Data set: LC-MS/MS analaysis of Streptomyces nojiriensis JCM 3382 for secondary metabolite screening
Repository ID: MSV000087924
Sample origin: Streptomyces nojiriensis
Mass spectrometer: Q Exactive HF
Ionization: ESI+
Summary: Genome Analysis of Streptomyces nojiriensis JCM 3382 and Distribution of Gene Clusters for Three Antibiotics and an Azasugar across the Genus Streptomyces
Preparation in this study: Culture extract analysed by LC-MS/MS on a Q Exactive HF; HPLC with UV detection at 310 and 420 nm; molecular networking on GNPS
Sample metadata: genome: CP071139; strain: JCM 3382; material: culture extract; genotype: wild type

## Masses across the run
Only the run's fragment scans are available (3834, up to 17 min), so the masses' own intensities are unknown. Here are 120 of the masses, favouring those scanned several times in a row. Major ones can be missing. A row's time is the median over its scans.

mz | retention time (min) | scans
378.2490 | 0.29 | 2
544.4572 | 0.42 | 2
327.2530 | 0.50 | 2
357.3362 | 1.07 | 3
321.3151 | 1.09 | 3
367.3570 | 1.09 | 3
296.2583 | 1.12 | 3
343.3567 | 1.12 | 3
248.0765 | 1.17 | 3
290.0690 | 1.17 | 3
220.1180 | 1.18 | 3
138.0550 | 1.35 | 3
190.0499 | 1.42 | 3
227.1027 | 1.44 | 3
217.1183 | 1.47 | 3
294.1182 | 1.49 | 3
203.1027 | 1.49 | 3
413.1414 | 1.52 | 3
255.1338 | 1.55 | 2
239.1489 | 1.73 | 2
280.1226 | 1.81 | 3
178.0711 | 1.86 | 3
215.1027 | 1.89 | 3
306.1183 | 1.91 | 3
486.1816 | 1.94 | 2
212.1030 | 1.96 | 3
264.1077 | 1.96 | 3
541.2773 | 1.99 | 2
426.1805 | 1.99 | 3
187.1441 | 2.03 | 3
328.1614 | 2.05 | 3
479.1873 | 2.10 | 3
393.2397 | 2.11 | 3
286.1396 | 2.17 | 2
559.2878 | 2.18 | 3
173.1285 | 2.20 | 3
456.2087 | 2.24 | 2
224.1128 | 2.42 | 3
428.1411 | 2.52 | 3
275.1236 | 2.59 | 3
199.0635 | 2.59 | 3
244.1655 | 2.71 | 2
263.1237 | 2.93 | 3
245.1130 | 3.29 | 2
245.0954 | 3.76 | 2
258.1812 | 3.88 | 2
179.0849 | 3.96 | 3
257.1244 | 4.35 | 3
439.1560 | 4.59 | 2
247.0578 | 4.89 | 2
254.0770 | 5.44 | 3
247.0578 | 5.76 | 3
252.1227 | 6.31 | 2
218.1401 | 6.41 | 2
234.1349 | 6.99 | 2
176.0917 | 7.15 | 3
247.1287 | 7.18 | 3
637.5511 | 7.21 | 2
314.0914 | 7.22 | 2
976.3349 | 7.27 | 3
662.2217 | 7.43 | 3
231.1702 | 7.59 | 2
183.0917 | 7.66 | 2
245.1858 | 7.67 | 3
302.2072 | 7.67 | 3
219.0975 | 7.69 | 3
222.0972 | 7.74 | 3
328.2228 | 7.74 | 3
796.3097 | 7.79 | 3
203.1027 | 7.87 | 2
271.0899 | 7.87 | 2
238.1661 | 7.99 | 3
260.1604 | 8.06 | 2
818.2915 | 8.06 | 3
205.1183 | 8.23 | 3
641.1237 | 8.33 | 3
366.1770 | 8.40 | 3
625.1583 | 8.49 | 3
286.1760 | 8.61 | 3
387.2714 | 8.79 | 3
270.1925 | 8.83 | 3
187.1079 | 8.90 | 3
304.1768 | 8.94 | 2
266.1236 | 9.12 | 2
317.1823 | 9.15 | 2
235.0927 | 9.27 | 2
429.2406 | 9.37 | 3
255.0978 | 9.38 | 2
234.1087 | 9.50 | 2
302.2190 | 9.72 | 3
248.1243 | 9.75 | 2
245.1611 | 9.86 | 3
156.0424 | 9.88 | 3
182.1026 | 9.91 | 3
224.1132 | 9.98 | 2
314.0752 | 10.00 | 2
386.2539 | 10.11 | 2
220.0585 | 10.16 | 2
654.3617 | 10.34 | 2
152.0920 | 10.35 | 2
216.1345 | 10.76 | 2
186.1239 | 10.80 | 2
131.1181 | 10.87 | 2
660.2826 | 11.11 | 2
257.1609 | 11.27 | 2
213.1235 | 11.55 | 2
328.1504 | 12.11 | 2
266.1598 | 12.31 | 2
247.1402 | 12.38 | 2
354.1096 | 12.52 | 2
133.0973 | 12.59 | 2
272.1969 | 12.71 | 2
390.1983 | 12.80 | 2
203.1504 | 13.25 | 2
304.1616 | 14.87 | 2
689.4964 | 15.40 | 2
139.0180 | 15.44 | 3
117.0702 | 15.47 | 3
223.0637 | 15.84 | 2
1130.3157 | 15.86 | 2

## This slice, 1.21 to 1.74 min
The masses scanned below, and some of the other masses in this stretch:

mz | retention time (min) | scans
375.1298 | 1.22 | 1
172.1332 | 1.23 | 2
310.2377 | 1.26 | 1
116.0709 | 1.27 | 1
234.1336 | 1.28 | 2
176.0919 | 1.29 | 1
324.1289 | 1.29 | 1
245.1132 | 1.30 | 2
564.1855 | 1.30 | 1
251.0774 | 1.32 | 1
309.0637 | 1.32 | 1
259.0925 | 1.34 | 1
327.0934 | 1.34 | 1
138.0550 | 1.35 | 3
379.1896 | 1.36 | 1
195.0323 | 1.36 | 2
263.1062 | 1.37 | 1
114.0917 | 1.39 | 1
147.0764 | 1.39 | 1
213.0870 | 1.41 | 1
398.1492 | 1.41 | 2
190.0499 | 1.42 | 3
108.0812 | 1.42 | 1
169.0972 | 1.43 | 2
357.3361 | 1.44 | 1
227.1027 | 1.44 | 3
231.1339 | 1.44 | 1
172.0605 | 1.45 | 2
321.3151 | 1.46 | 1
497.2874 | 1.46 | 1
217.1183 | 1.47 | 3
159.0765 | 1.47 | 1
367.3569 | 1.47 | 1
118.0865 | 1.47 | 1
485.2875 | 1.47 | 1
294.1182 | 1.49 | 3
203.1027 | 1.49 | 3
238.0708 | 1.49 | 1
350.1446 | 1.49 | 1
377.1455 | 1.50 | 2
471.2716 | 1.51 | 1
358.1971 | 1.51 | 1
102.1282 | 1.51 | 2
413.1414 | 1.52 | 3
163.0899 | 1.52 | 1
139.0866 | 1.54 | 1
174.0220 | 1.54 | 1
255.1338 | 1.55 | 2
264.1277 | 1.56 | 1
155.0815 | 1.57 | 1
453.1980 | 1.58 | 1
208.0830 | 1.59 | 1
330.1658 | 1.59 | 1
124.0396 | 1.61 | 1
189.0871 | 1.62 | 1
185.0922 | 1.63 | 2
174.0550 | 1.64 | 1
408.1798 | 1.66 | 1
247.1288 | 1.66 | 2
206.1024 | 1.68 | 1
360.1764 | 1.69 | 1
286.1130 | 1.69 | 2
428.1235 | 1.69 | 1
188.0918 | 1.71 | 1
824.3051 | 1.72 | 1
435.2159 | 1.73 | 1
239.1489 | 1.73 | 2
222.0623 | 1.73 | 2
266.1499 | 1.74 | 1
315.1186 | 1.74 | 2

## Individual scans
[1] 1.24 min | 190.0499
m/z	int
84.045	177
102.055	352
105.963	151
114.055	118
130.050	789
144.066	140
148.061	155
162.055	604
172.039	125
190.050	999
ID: Ion C10H8NO3+, likely [M+H]+ of C10H7NO3; structure open.

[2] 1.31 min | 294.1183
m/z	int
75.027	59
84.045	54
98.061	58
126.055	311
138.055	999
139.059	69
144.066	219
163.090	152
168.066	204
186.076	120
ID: [M+H]+, C11H19NO8, CC(O)=NC1C(O)OC(CO)C(O)C1OC(C)C(=O)O, N-Acetylmuramic Acid [level 2]. Class: Organic oxygen compounds / Organooxygen compounds.
Peak formulas, by exact mass: 84.045 = C4H6NO+ | 98.061 = C5H8NO+ | 126.055 = C6H8NO2+ | 138.055 = C7H8NO2+ | 144.066 = C6H10NO3+ | 168.066 = C8H10NO3+ | 186.076 = C8H12NO4+

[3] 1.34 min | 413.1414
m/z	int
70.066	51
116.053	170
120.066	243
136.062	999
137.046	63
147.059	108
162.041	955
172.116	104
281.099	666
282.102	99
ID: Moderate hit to N6-Threonylcarbamoyladenosine, CC(O)C(NC(=O)Nc1ncnc2c1ncn2C1OC(CO)C(O)C1O)C(=O)O; C15H20N6O8 as [M+H]+. The formula is firmer than the structure. Belongs to Nucleosides, nucleotides, and analogues / Purine nucleosides.
Peak formulas, by exact mass: 120.066 = C4H10NO3+ | 136.062 = C5H6N5+ | 162.041 = C6H4N5O+ | 281.099 = C10H13N6O4+

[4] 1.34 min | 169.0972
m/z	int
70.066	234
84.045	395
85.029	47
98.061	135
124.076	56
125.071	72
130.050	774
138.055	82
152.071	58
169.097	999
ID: Ion C8H13N2O2+, likely [M+H]+ of C8H12N2O2; structure open. (p = 0.82).
Peak formulas, by exact mass: 70.066 = C4H8N+ (C4H5NO2 lost) | 84.045 = C4H6NO+ (C4H7NO lost) | 85.029 = C4H5O2+ (C4H8N2 lost) | 98.061 = C5H8NO+ (C3H5NO lost) | 124.076 = C7H10NO+ (CH3NO lost) | 125.071 = C6H9N2O+ (C2H4O lost) | 138.055 = C7H8NO2+ (CH5N lost) | 152.071 = C8H10NO2+ (NH3 lost) | 169.097 = C8H13N2O2+ precursor

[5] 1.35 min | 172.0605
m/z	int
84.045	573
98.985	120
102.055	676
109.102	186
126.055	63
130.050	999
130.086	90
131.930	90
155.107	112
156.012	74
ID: Tentatively N-acetyl-dl-glutamic acid, CC(=O)NC(CCC(=O)O)C(=O)O (C7H11NO5, [M+H-H2O]+). (p = 0.61). Class: Carboxylic acids and derivatives.
Peak formulas, by exact mass: 84.045 = C4H6NO+ (C3H4O3 lost) | 102.055 = C4H8NO2+ (C3H2O2 lost) | 126.055 = C6H8NO2+ (CH2O2 lost) | 130.050 = C5H8NO3+ (C2H2O lost)
Structure candidates for C7H11NO5 [M+H-H2O]+, most likely first: N-acetyl-dl-glutamic acid, CC(=O)NC(CCC(=O)O)C(=O)O (61%) | not listed (39%)

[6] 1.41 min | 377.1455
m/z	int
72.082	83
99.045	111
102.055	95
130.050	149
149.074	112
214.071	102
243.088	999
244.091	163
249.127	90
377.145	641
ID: Tentatively Riboflavin, Cc1cc2nc3c(=O)[nH]c(=O)nc-3n(CC(O)C(O)C(O)CO)c2cc1C (C17H20N4O6, [M+H]+). (p = 0.63). Class: Pteridines and derivatives.
Peak formulas, by exact mass: 72.082 = C4H10N+ | 99.045 = C5H7O2+ | 102.055 = C4H8NO2+ | 130.050 = C5H8NO3+ | 214.071 = C9H12NO5+ | 377.145 = C17H21N4O6+ precursor
Structure candidates for C17H20N4O6 [M+H]+, most likely first: Riboflavin, Cc1cc2nc3c(=O)[nH]c(=O)nc-3n(CC(O)C(O)C(O)CO)c2cc1C (63%) | Cc1cccc2c1nc1c(=O)n(C)c(=O)nc-1n2CC(O)C(O)C(O)CO (13%) | Cc1cc2nc3[nH]c(=O)n(CC(O)C(O)C(O)CO)c(=O)c3nc2cc1C (9%) | Cc1cc2nc(-c3nnco3)c(=O)n(CC(O)C(O)C(O)CO)c2cc1C (4%) | not listed (11%)

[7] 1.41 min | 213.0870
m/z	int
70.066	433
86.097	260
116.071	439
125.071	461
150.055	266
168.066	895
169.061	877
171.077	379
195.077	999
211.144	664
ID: Ion C9H13N2O4+, likely [M+H]+ of C9H12N2O4; structure open. (p = 0.72).
Peak formulas, by exact mass: 70.066 = C4H8N+ | 116.071 = C5H10NO2+ (C4H3NO2 lost) | 125.071 = C6H9N2O+ (C3H4O3 lost) | 150.055 = C8H8NO2+ (CH5NO2 lost) | 168.066 = C8H10NO3+ (CH3NO lost) | 169.061 = C7H9N2O3+ (C2H4O lost) | 171.077 = C7H11N2O3+ (C2H2O lost) | 195.077 = C9H11N2O3+ (H2O lost)

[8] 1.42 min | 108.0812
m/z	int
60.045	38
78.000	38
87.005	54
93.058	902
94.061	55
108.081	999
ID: Ion C7H10N+, likely [M+H]+ of C7H9N; structure open. (p = 0.96).
Peak formulas, by exact mass: 93.058 = C6H7N+• | 108.081 = C7H10N+ precursor
Structure candidates for C7H9N [M+H]+, most likely first: N-Methylaniline, CNc1ccccc1 (11%) | 4-ethylpyridine, CCc1ccncc1 (6%) | o-Toluidine, Cc1ccccc1N (6%) | 3-ethylpyridine, CCc1cccnc1 (5%) | not listed (72%)

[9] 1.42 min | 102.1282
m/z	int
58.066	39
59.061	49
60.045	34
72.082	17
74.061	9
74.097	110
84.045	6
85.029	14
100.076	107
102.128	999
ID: Mass differences fit C2H4 to 74.097.

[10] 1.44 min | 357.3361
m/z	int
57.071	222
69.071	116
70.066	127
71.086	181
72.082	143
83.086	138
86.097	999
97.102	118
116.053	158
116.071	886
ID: By mass alone: 116.071 C5H10NO2+, 97.102 C7H13+, 86.097 C5H12N+, 83.086 C6H11+. Possible markers: 86.097 (leucine or isoleucine immonium).

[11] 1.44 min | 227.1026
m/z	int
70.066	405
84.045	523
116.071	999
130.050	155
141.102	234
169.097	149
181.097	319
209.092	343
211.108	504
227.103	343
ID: Ion C10H15N2O4+, likely [M+H]+ of C10H14N2O4; structure open. (p = 0.89). Class: Carboxylic acids and derivatives.
Peak formulas, by exact mass: 70.066 = C4H8N+ | 84.045 = C4H6NO+ | 116.071 = C5H10NO2+ | 130.050 = C5H8NO3+ (C5H7NO lost) | 141.102 = C7H13N2O+ (C3H2O3 lost) | 169.097 = C8H13N2O2+ (C2H2O2 lost) | 181.097 = C9H13N2O2+ (CH2O2 lost) | 209.092 = C10H13N2O3+ (H2O lost) | 227.103 = C10H15N2O4+ precursor
Structure candidates for C10H14N2O4 [M+H]+, most likely first: PyroGlu-Pro, O=C1CCC(C(=O)N2CCCC2C(=O)O)N1 (8%) | CC1NC(C(=O)N2CCCC2C(=O)O)=CO1 (4%) | not listed (88%)

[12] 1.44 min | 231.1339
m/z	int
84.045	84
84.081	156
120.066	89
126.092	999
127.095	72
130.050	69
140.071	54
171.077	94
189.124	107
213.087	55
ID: Tentatively N,N'-Diacetyl-lysine, CC(=O)NCCCCC(NC(C)=O)C(=O)O (C10H18N2O4, [M+H]+). (p = 0.58). Class: Carboxylic acids and derivatives.
Peak formulas, by exact mass: 84.045 = C4H6NO+ | 84.081 = C5H10N+ | 120.066 = C4H10NO3+ | 126.092 = C7H12NO+ | 130.050 = C5H8NO3+ | 140.071 = C7H10NO2+ (C3H9NO2 lost) | 171.077 = C7H11N2O3+ (C3H8O lost) | 189.124 = C8H17N2O3+ (C2H2O lost)
Structure candidates for C10H18N2O4 [M+H]+, most likely first: N,N'-Diacetyl-lysine, CC(=O)NCCCCC(NC(C)=O)C(=O)O (58%) | not listed (42%)

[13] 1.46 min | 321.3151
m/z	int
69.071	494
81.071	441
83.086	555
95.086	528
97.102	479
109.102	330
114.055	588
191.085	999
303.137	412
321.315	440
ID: The ion is C22H41O+. (p = 1.00).
Peak formulas, by exact mass: 69.071 = C5H9+ | 81.071 = C6H9+ | 83.086 = C6H11+ | 95.086 = C7H11+ | 97.102 = C7H13+ | 109.102 = C8H13+ | 321.315 = C22H41O+ precursor

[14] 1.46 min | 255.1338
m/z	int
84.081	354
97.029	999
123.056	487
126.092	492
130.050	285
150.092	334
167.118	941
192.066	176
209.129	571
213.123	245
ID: Ion C12H19N2O4+, likely [M+H]+ of C12H18N2O4; structure open. (p = 0.85). Class: Carboxylic acids and derivatives.
Peak formulas, by exact mass: 84.081 = C5H10N+ | 97.029 = C5H5O2+ | 123.056 = C6H7N2O+ | 126.092 = C7H12NO+ | 130.050 = C5H8NO3+ | 150.092 = C9H12NO+ | 167.118 = C9H15N2O+ (C3H4O3 lost) | 192.066 = C10H10NO3+ | 209.129 = C11H17N2O2+ (CH2O2 lost) | 213.123 = C10H17N2O3+ (C2H2O lost)

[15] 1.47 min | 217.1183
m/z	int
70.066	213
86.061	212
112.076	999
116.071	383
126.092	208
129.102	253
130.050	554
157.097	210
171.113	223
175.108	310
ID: Ion C9H17N2O4+, likely [M+H]+ of C9H16N2O4; structure open. (p = 0.95). Class: Carboxylic acids and derivatives.
Peak formulas, by exact mass: 70.066 = C4H8N+ | 86.061 = C4H8NO+ | 112.076 = C6H10NO+ | 116.071 = C5H10NO2+ | 126.092 = C7H12NO+ (C2H5NO3 lost) | 129.102 = C6H13N2O+ (C3H4O3 lost) | 130.050 = C5H8NO3+ (C4H9NO lost) | 157.097 = C7H13N2O2+ (C2H4O2 lost) | 171.113 = C8H15N2O2+ (CH2O2 lost) | 175.108 = C7H15N2O3+ (C2H2O lost)

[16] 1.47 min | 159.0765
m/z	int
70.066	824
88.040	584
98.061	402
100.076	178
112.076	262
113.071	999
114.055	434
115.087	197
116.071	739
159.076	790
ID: Ion C6H11N2O3+, likely [M+H]+ of C6H10N2O3; structure open. (p = 0.80).
Peak formulas, by exact mass: 70.066 = C4H8N+ (C2H3NO3 lost) | 88.040 = C3H6NO2+ (C3H5NO lost) | 98.061 = C5H8NO+ (CH3NO2 lost) | 100.076 = C5H10NO+ (CHNO2 lost) | 113.071 = C5H9N2O+ (CH2O2 lost) | 114.055 = C5H8NO2+ (CH3NO lost) | 115.087 = C5H11N2O+ (CO2 lost) | 116.071 = C5H10NO2+ (HNCO lost) | 159.076 = C6H11N2O3+ precursor

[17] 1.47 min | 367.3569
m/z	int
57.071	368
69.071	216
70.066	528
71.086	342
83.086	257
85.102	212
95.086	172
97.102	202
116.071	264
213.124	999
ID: By mass alone: 116.071 C5H10NO2+, 97.102 C7H13+, 95.086 C7H11+, 85.102 C6H13+, 83.086 C6H11+.

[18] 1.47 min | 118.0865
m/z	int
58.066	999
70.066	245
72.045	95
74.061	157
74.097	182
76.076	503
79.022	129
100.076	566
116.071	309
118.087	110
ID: The ion is C5H12NO2+. (p = 1.00).
Peak formulas, by exact mass: 58.066 = C3H8N+ (C2H4O2 lost) | 70.066 = C4H8N+ (CH4O2 lost) | 72.045 = C3H6NO+ (C2H6O lost) | 74.061 = C3H8NO+ (C2H4O lost) | 74.097 = C4H12N+ (CO2 lost) | 76.076 = C3H10NO+ (C2H2O lost) | 100.076 = C5H10NO+ (H2O lost) | 118.087 = C5H12NO2+ precursor

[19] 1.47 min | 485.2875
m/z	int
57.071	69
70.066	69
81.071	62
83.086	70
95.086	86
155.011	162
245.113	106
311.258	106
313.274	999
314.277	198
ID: Level 3: C22H45O9P | [M+H]+ | LPG 16:0 or isomer. Branching and the place of the chain on the backbone are not determined. Belongs to lysophosphatidylglycerol.
Peak formulas, by exact mass: 155.011 = C3H8O5P+ | 313.274 = C19H37O3+

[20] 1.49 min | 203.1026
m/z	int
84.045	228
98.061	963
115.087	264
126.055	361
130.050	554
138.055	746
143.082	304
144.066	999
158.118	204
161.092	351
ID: Ion C8H15N2O4+, likely [M+H]+ of C8H14N2O4; structure open. (p = 0.88).
Peak formulas, by exact mass: 84.045 = C4H6NO+ | 98.061 = C5H8NO+ | 115.087 = C5H11N2O+ (C3H4O3 lost) | 126.055 = C6H8NO2+ (C2H7NO2 lost) | 130.050 = C5H8NO3+ (C3H7NO lost) | 138.055 = C7H8NO2+ | 143.082 = C6H11N2O2+ (C2H4O2 lost) | 144.066 = C6H10NO3+ (C2H5NO lost) | 161.092 = C6H13N2O3+ (C2H2O lost)

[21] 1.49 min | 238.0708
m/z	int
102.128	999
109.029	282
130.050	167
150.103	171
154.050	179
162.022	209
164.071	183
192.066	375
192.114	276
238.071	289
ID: Best ion formula, uncertain: C11H12NO5+. This spectrum alone may not be enough to confirm it. Some main peaks are unassigned, so the spectrum may be mixed.

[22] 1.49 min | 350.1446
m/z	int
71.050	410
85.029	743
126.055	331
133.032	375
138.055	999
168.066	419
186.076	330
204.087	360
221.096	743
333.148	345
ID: Ion C14H24NO9+, likely [M+H]+ of C14H23NO9; structure open. (p = 0.80). Class: Organooxygen compounds.
Peak formulas, by exact mass: 71.050 = C4H7O+ | 85.029 = C4H5O2+ | 126.055 = C6H8NO2+ | 138.055 = C7H8NO2+ | 168.066 = C8H10NO3+ | 186.076 = C8H12NO4+ | 204.087 = C8H14NO5+
Structure candidates for C14H25NO10 [M+H-H2O]+, most likely first: CC(=O)NC1C(O)OC(CO)C(O)C1OC1OC(C)C(O)C(O)C1O (14%) | beta-Fucp-(1->6)-GlcNAc, CC(=O)NC1C(O)OC(COC2OC(C)C(O)C(O)C2O)C(O)C1O (4%) | not listed (82%)

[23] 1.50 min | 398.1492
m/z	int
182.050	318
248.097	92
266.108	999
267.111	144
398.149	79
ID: Tentatively 2-Methylthioribosyl-trans-zeatin, CSc1nc(NCC=C(C)CO)c2ncn(C3OC(CO)C(O)C3O)c2n1 (C16H23N5O5S, [M+H]+). (p = 0.69).
Peak formulas, by exact mass: 182.050 = C6H8N5S+ | 248.097 = C11H14N5S+ | 266.108 = C11H16N5OS+ | 398.149 = C16H24N5O5S+ precursor
Structure candidates for C16H23N5O5S [M+H]+, most likely first: 2-Methylthioribosyl-trans-zeatin, CSc1nc(NCC=C(C)CO)c2ncn(C3OC(CO)C(O)C3O)c2n1 (69%) | not listed (31%)

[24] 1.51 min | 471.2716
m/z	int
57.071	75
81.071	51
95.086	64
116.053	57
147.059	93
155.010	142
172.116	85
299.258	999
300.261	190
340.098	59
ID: Likely the lipid LPG 15:0 (C21H43O9P, [M+H]+). (p = 0.90).
Peak formulas, by exact mass: 57.071 = C4H9+ | 81.071 = C6H9+ | 95.086 = C7H11+ | 155.010 = C3H8O5P+ | 299.258 = C18H35O3+

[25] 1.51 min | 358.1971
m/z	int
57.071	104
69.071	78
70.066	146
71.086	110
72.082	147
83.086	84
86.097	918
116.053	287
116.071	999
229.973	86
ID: Ion C16H28N3O6+, likely [M+H]+ of C16H27N3O6; structure open. (p = 0.99). Class: Carboxylic acids and derivatives.
Peak formulas, by exact mass: 57.071 = C4H9+ | 69.071 = C5H9+ | 70.066 = C4H8N+ | 71.086 = C5H11+ | 72.082 = C4H10N+ | 83.086 = C6H11+ | 86.097 = C5H12N+ | 116.071 = C5H10NO2+

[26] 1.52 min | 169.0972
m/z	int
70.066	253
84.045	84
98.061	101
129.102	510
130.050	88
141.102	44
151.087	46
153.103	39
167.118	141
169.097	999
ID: Ion C8H13N2O2+, likely [M+H]+ of C8H12N2O2; structure open. (p = 0.77).
Peak formulas, by exact mass: 70.066 = C4H8N+ (C4H5NO2 lost) | 84.045 = C4H6NO+ (C4H7NO lost) | 98.061 = C5H8NO+ (C3H5NO lost) | 141.102 = C7H13N2O+ (CO lost) | 151.087 = C8H11N2O+ (H2O lost) | 169.097 = C8H13N2O2+ precursor
Structure candidates for C8H12N2O2 [M+H]+, most likely first: Cyclo(-Ala-Pro), CC1N=C(O)C2CCCN2C1=O (33%) | CN1CC(=O)N2CCCC2C1=O (7%) | N-prop-2-enoylpyrrolidine-2-carboxamide, C=CC(=O)NC(=O)C1CCCN1 (7%) | not listed (53%)

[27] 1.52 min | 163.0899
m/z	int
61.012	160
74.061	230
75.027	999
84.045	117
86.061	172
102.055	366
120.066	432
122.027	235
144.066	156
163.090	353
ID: Ion C6H15N2OS+, likely [M+H]+ of C6H14N2OS; structure open. (p = 0.85). Class: Carboxylic acids and derivatives.
Peak formulas, by exact mass: 61.012 = C2H5S+ | 74.061 = C3H8NO+ (C3H7NS lost) | 75.027 = C3H7S+ (C3H8N2O lost) | 84.045 = C4H6NO+ | 86.061 = C4H8NO+ (C2H7NS lost) | 163.090 = C6H15N2OS+ precursor
Structure candidates for C6H14N2OS [M+H]+, most likely first: 3-amino-N-(2-methylsulfanylethyl)propanamide, CSCCNC(=O)CCN (49%) | not listed (51%)

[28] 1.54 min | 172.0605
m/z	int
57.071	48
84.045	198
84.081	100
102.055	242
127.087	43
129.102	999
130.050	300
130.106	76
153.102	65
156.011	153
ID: Ion C7H10NO4+, likely [M+H]+ of C7H9NO4; structure open. Some main peaks are unassigned, so the spectrum may be mixed.

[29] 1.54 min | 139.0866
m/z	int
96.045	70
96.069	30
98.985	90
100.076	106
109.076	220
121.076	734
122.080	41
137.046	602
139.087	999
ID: Ion C7H11N2O+, likely [M+H]+ of C7H10N2O; structure open. (p = 0.94).
Peak formulas, by exact mass: 96.045 = C5H6NO+ (C2H5N lost) | 100.076 = C5H10NO+ (C2HN lost) | 109.076 = C6H9N2+ (CH2O lost) | 121.076 = C7H9N2+ (H2O lost) | 139.087 = C7H11N2O+ precursor

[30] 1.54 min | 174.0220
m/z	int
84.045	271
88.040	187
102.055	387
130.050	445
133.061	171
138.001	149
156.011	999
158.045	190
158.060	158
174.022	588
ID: Ion C6H8NO3S+, likely [M+H]+ of C6H7NO3S; structure open. (p = 0.82).
Peak formulas, by exact mass: 84.045 = C4H6NO+ (C2H2O2S lost) | 88.040 = C3H6NO2+ (C3H2OS lost) | 102.055 = C4H8NO2+ (C2OS lost) | 130.050 = C5H8NO3+ (CS lost) | 138.001 = C6H4NOS+ (2 H2O lost) | 156.011 = C6H6NO2S+ (H2O lost) | 174.022 = C6H8NO3S+ precursor

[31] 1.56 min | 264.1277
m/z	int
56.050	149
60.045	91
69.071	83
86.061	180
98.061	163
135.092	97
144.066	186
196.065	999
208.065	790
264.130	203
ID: Mass differences fit C4H8 to 208.065, C5H8 to 196.065. By mass alone: 144.066 C6H10NO3+, 135.092 C8H11N2+, 98.061 C5H8NO+, 86.061 C4H8NO+.

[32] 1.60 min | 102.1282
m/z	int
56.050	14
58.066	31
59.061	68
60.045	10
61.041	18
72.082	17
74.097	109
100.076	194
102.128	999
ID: Mass differences fit C2H4 to 74.097.

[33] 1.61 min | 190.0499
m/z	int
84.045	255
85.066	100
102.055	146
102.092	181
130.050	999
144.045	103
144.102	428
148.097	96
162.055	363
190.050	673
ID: Ion C10H8NO3+, likely [M+H]+ of C10H7NO3; structure open.

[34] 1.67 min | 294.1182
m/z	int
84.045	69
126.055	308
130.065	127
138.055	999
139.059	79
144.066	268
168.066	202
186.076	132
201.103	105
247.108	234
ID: [M+H]+ of C11H19NO8; probably N-Acetylmuramic Acid, CC(=O)NC1C(O)OC(CO)C(O)C1OC(C)C(=O)O or a near isomer. (p = 0.86). Class: Organooxygen compounds.
Peak formulas, by exact mass: 84.045 = C4H6NO+ | 126.055 = C6H8NO2+ | 130.065 = C9H8N+ | 138.055 = C7H8NO2+ | 144.066 = C6H10NO3+ | 168.066 = C8H10NO3+ | 186.076 = C8H12NO4+
Structure candidates for C11H19NO8 [M+H]+, most likely first: N-Acetylmuramic Acid, CC(=O)NC1C(O)OC(CO)C(O)C1OC(C)C(=O)O (45%) | not listed (55%)

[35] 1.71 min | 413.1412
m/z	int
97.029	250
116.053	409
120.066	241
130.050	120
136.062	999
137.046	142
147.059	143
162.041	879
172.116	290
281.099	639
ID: Tentatively N6-Threonylcarbamoyladenosine, CC(O)C(NC(=O)Nc1ncnc2c1ncn2C1OC(CO)C(O)C1O)C(=O)O (C15H20N6O8, [M+H]+). (p = 0.68). Class: Purine nucleosides.
Peak formulas, by exact mass: 97.029 = C5H5O2+ | 120.066 = C4H10NO3+ | 130.050 = C5H8NO3+ | 136.062 = C5H6N5+ | 137.046 = C5H5N4O+ | 162.041 = C6H4N5O+
Structure candidates for C15H20N6O8 [M+H]+, most likely first: N6-Threonylcarbamoyladenosine, CC(O)C(NC(=O)Nc1ncnc2c1ncn2C1OC(CO)C(O)C1O)C(=O)O (68%) | not listed (32%)

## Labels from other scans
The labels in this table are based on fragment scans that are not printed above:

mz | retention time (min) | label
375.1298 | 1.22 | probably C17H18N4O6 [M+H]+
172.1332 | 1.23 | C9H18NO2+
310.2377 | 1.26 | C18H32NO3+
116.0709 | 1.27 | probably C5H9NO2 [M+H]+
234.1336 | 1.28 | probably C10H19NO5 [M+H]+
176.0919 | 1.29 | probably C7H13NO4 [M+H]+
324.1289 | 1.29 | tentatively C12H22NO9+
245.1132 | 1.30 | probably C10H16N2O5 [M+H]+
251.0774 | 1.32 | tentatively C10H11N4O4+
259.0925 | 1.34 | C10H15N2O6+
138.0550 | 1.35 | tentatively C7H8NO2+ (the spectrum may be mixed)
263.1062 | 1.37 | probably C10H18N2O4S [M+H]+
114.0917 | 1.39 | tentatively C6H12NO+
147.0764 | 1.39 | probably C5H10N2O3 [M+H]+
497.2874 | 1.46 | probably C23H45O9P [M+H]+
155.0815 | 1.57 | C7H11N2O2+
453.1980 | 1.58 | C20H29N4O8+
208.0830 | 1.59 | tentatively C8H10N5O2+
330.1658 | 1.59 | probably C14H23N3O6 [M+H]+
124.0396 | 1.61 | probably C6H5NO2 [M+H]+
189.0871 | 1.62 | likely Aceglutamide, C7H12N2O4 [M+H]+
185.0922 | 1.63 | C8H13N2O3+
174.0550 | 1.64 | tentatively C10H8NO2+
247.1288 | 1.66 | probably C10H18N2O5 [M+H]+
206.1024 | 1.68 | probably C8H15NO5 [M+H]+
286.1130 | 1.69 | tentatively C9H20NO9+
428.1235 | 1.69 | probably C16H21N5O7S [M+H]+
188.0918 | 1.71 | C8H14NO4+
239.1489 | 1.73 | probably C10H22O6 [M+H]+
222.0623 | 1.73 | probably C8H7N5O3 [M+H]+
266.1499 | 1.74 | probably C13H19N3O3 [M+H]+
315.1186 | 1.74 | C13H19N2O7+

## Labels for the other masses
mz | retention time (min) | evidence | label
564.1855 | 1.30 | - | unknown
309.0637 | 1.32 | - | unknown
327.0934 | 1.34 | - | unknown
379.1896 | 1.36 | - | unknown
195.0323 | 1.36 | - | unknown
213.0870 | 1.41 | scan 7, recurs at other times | probably C9H12N2O4 [M+H]+ (perhaps background, or a peak's tail)
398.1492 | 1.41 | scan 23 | tentatively 2-Methylthioribosyl-trans-zeatin, C16H23N5O5S [M+H]+
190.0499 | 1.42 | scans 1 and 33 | probably C10H7NO3 [M+H]+
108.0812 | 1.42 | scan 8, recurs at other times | probably C7H9N [M+H]+ (perhaps background, or a peak's tail)
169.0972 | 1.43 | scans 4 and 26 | probably C8H12N2O2 [M+H]+
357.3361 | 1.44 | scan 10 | unknown
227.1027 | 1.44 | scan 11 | probably C10H14N2O4 [M+H]+
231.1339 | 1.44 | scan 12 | tentatively N,N'-Diacetyl-lysine, C10H18N2O4 [M+H]+
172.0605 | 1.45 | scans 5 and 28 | tentatively N-acetyl-dl-glutamic acid, C7H11NO5 [M+H-H2O]+
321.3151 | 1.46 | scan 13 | C22H41O+
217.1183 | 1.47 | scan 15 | probably C9H16N2O4 [M+H]+
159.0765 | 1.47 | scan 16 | probably C6H10N2O3 [M+H]+
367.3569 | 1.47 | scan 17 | unknown
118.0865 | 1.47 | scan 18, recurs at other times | C5H12NO2+ (perhaps background, or a peak's tail)
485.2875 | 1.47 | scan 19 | tentatively LPG 16:0 or an isomer, C22H45O9P [M+H]+
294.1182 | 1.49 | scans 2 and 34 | putatively N-Acetylmuramic Acid, C11H19NO8 [M+H]+
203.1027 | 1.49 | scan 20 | probably C8H14N2O4 [M+H]+
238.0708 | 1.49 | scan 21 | tentatively C11H12NO5+ (the spectrum may be mixed)
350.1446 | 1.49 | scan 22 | probably C14H23NO9 [M+H]+
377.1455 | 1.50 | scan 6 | tentatively Riboflavin, C17H20N4O6 [M+H]+
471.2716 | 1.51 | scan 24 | likely LPG 15:0, C21H43O9P [M+H]+
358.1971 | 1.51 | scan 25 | probably C16H27N3O6 [M+H]+
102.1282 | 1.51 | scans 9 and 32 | unknown
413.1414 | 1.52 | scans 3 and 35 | tentatively N6-Threonylcarbamoyladenosine or an isomer, C15H20N6O8 [M+H]+
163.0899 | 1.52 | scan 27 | probably C6H14N2OS [M+H]+
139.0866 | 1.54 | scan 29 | probably C7H10N2O [M+H]+
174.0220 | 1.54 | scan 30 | probably C6H7NO3S [M+H]+
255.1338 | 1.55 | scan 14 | probably C12H18N2O4 [M+H]+
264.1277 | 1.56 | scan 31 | unknown
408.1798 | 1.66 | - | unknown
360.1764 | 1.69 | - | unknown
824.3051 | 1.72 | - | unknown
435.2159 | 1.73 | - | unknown